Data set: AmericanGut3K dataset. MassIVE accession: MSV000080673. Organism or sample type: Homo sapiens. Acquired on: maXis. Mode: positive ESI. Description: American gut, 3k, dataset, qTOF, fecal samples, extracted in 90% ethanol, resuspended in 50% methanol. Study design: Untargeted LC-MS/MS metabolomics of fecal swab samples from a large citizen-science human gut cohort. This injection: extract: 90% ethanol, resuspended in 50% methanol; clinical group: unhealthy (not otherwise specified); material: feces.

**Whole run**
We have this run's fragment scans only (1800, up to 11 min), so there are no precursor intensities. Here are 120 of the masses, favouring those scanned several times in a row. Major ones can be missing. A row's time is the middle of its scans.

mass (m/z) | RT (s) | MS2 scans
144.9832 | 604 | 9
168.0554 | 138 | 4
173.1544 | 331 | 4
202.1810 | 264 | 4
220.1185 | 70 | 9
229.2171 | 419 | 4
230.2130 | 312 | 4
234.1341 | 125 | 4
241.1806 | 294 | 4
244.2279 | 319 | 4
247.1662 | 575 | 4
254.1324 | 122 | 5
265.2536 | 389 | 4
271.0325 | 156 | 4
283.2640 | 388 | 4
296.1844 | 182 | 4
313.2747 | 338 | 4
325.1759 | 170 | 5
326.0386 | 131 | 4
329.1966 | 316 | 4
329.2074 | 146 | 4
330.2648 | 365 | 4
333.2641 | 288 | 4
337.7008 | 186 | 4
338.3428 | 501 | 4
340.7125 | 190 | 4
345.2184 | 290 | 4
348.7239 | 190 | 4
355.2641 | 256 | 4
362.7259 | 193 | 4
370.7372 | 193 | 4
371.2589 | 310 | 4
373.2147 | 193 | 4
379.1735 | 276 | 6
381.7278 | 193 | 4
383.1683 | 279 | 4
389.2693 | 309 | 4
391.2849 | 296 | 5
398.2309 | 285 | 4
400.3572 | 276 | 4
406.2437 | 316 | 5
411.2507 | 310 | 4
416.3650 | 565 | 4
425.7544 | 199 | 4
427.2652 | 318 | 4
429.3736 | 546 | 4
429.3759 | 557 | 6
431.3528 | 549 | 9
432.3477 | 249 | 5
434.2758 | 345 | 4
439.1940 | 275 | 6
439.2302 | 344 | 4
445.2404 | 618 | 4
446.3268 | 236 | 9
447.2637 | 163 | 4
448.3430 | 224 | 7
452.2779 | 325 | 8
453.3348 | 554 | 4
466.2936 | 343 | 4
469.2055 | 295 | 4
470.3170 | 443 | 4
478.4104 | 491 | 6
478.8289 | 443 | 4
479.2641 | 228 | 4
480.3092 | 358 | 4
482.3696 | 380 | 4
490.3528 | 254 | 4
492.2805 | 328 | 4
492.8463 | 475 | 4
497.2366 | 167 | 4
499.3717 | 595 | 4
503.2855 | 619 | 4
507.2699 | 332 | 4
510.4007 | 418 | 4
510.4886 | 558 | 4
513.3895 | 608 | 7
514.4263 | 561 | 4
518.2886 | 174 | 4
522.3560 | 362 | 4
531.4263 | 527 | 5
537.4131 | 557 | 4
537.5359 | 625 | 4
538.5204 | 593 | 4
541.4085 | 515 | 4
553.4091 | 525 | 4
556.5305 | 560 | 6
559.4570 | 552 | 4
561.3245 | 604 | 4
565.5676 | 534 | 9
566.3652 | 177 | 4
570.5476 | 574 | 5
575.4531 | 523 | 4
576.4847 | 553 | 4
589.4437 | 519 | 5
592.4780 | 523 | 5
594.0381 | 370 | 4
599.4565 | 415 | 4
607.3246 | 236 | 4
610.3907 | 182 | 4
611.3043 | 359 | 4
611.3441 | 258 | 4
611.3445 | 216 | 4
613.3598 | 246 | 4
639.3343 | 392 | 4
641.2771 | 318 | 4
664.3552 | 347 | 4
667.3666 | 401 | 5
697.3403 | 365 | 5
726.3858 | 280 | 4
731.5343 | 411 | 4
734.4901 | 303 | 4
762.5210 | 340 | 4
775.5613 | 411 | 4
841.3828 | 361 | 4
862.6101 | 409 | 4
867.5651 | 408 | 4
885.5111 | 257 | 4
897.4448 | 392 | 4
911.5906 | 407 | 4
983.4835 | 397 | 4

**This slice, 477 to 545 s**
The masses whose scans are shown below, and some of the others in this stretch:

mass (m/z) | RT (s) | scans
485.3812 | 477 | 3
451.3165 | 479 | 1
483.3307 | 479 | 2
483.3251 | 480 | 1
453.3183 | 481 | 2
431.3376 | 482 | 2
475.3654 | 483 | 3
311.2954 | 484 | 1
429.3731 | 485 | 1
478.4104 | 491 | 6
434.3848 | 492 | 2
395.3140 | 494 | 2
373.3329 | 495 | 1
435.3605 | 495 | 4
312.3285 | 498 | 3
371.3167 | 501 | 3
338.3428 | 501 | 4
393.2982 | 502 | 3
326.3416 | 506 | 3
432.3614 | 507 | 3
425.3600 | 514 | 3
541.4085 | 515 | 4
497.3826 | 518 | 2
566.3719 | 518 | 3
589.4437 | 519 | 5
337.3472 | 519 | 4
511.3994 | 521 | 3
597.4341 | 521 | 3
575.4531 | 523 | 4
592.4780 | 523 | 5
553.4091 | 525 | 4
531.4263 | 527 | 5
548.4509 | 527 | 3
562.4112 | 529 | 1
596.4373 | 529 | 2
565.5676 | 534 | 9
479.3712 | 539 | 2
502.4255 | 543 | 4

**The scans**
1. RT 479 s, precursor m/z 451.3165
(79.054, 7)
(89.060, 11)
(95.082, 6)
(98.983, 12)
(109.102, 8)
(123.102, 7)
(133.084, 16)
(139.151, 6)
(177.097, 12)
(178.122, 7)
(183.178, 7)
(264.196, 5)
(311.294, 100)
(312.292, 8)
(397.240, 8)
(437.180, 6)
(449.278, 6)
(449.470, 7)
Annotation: Tentative composition C28H44NaO3+. Another ion of the same compound would help confirm this. Confidence 0.55.
Fragment ions:
- 79.054: C6H7+
- 109.102: C8H13+
- 311.294: C20H39O2+ (C8H5NaO lost)

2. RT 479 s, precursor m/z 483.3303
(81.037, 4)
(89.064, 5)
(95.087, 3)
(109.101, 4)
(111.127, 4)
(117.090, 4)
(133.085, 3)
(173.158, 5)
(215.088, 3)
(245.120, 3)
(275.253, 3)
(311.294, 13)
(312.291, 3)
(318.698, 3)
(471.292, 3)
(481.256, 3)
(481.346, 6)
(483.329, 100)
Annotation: Tentative composition C25H48NaO7+. Another ion of the same compound would help confirm this.

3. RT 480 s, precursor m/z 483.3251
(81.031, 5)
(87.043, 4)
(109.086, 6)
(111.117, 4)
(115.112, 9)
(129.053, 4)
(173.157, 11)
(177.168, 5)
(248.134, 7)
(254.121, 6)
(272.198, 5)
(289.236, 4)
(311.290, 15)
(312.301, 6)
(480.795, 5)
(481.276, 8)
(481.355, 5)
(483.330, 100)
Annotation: By mass alone: 111.117 C8H15+. No confident formula. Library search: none.

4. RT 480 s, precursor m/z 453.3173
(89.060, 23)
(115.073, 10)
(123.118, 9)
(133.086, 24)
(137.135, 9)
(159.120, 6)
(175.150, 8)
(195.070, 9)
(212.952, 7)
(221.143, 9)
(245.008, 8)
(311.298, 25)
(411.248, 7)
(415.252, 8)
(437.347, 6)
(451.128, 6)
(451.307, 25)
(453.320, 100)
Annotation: Tentative composition C24H46NaO6+.

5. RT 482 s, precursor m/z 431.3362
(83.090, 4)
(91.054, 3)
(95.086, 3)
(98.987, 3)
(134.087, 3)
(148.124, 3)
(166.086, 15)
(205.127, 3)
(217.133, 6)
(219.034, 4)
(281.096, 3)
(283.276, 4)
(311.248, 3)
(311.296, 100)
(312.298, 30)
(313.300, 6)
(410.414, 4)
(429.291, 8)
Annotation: [M+H]+ of C24H46O6; a weak lead is 2-[2-(2-octadecanoyloxyethoxy)ethoxy]acetic acid, CCCCCCCCCCCCCCCCCC(=O)OCCOCCOCC(=O)O or something close to it. Confidence 0.60.
Fragment ions:
- 311.296: C20H39O2+ (C4H8O4 lost)

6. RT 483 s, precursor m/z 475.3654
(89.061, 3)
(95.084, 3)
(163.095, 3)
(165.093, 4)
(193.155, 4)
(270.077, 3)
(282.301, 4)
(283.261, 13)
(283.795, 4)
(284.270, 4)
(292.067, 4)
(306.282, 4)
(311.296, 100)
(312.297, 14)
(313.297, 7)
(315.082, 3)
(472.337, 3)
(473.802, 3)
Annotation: Tentative composition C26H51O7+. This scan alone may not settle the call. Confidence 0.89.
Fragment ions:
- 311.296: C20H39O2+ (C6H12O5 lost)

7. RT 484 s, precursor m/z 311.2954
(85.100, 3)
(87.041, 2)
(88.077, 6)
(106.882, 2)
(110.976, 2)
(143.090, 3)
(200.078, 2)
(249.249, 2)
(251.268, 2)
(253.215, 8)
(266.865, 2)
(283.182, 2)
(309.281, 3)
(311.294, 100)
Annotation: Tentative composition C20H39O2+.

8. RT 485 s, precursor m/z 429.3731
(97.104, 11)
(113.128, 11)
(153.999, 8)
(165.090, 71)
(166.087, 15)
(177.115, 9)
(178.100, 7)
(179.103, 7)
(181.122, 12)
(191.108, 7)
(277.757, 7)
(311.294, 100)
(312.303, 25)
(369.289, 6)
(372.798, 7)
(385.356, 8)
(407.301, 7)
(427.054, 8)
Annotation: Tentative composition C29H49O2+. This scan alone may not settle the call. Confidence 0.81.
Fragment ions:
- 181.122: C11H17O2+
- 191.108: C12H15O2+
- 311.294: C20H39O2+ (C9H10 lost)

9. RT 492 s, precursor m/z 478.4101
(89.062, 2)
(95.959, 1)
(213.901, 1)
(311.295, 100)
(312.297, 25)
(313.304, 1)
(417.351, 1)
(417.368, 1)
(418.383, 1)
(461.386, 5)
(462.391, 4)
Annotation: Ion formula C26H56NO6+; adduct and structure open. Some main peaks are unassigned, so the spectrum may be mixed.

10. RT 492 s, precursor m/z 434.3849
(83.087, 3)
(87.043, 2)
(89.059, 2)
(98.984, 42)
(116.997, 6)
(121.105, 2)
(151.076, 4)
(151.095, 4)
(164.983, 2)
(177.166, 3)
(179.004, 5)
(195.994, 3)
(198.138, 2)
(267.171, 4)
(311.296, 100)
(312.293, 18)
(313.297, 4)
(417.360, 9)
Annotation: Ion formula C24H52NO5+; adduct and structure open. Some main peaks are unassigned, so the spectrum may be mixed.

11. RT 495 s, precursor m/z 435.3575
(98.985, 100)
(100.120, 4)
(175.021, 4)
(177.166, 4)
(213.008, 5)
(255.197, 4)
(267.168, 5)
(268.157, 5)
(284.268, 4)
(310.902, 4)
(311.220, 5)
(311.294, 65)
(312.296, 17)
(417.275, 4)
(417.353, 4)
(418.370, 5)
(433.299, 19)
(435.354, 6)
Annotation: Ion formula C24H52O4P+; adduct and structure open. This scan alone may not settle the call.

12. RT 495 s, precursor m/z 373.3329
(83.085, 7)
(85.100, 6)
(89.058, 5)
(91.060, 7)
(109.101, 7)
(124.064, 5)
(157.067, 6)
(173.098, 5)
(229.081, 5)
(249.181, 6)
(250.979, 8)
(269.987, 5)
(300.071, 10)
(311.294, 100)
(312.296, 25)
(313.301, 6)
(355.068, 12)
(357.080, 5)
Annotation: Tentative composition C22H45O4+. Confidence 0.58.
Chance of each structure for C22H44O4 [M+H]+:
- 2-(2-hydroxyethoxy)ethyl octadecanoate, CCCCCCCCCCCCCCCCCC(=O)OCCOCCO: 0.38
- 2-(2-hydroxyethoxy)ethyl 16-methylheptadecanoate, CC(C)CCCCCCCCCCCCCCC(=O)OCCOCCO: 0.07
- other: 0.55
Fragment ions:
- 83.085: C6H11+
- 109.101: C8H13+
- 311.294: C20H39O2+ (C2H6O2 lost)

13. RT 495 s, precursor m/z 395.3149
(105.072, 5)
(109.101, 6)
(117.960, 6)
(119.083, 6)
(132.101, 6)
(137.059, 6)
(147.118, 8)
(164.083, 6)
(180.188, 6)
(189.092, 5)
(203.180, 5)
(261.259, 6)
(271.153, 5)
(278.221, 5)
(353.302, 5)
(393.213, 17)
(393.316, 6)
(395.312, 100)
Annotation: By mass alone: 147.118 C11H15+, 109.101 C8H13+. No confident formula. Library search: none.

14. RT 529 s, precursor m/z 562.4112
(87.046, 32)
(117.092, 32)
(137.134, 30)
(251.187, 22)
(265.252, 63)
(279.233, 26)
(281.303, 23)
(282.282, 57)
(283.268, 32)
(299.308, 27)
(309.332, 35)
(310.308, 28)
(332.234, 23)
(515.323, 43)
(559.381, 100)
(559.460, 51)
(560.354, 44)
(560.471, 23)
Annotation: Tentative composition C33H56NO6+. Some main peaks are unassigned, so the spectrum may be mixed.

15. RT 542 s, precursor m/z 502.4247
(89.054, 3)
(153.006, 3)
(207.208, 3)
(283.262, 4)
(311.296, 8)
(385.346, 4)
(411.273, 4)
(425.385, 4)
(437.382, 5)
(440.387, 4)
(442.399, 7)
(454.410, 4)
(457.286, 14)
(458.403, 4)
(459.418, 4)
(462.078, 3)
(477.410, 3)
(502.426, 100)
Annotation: Tentative composition C30H57NNaO3+. Another ion of the same compound would help confirm this.

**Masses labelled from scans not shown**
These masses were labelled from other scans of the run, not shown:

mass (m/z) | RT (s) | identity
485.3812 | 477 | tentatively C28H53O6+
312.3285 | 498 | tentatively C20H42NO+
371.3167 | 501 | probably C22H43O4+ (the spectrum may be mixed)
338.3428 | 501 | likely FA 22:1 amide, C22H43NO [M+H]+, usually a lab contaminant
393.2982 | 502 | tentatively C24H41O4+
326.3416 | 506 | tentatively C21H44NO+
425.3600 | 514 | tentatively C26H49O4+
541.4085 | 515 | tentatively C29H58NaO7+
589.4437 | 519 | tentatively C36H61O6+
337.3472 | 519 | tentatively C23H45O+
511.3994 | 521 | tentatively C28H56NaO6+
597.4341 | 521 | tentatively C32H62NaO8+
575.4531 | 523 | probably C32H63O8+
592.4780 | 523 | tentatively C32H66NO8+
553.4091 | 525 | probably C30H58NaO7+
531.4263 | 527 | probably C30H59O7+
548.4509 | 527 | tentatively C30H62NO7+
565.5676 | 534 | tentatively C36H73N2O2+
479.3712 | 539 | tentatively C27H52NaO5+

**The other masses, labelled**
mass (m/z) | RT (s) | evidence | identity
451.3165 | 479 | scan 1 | tentatively C28H44NaO3+
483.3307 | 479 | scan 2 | tentatively C25H48NaO7+
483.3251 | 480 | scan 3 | not assigned
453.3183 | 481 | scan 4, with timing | probably [M+Na]+ of the molecule that gives 431.3376 (C24H46O6), usually a lab contaminant
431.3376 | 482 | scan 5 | tentatively 2-[2-(2-octadecanoyloxyethoxy)ethoxy]acetic acid or an isomer, C24H46O6 [M+H]+, usually a lab contaminant
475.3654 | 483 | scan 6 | tentatively C26H51O7+
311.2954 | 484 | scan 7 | tentatively C20H39O2+
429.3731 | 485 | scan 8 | tentatively C29H49O2+
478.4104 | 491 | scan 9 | probably C26H56NO6+ (the spectrum may be mixed)
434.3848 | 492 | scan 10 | probably C24H52NO5+ (the spectrum may be mixed)
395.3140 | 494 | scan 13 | not assigned
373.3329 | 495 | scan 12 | tentatively C22H45O4+
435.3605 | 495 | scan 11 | probably C24H52O4P+
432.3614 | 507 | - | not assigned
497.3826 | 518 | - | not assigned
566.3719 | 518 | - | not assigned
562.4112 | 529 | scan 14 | tentatively C33H56NO6+ (the spectrum may be mixed)
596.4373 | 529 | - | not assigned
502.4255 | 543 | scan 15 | tentatively C30H57NNaO3+

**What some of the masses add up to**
- At 482 s, 2 masses probably come from one molecule, tentatively 2-[2-(2-octadecanoyloxyethoxy)ethoxy]acetic acid or an isomer (C24H46O6), usually a lab contaminant: 431.3376 [M+H]+ and 453.3183 [M+Na]+.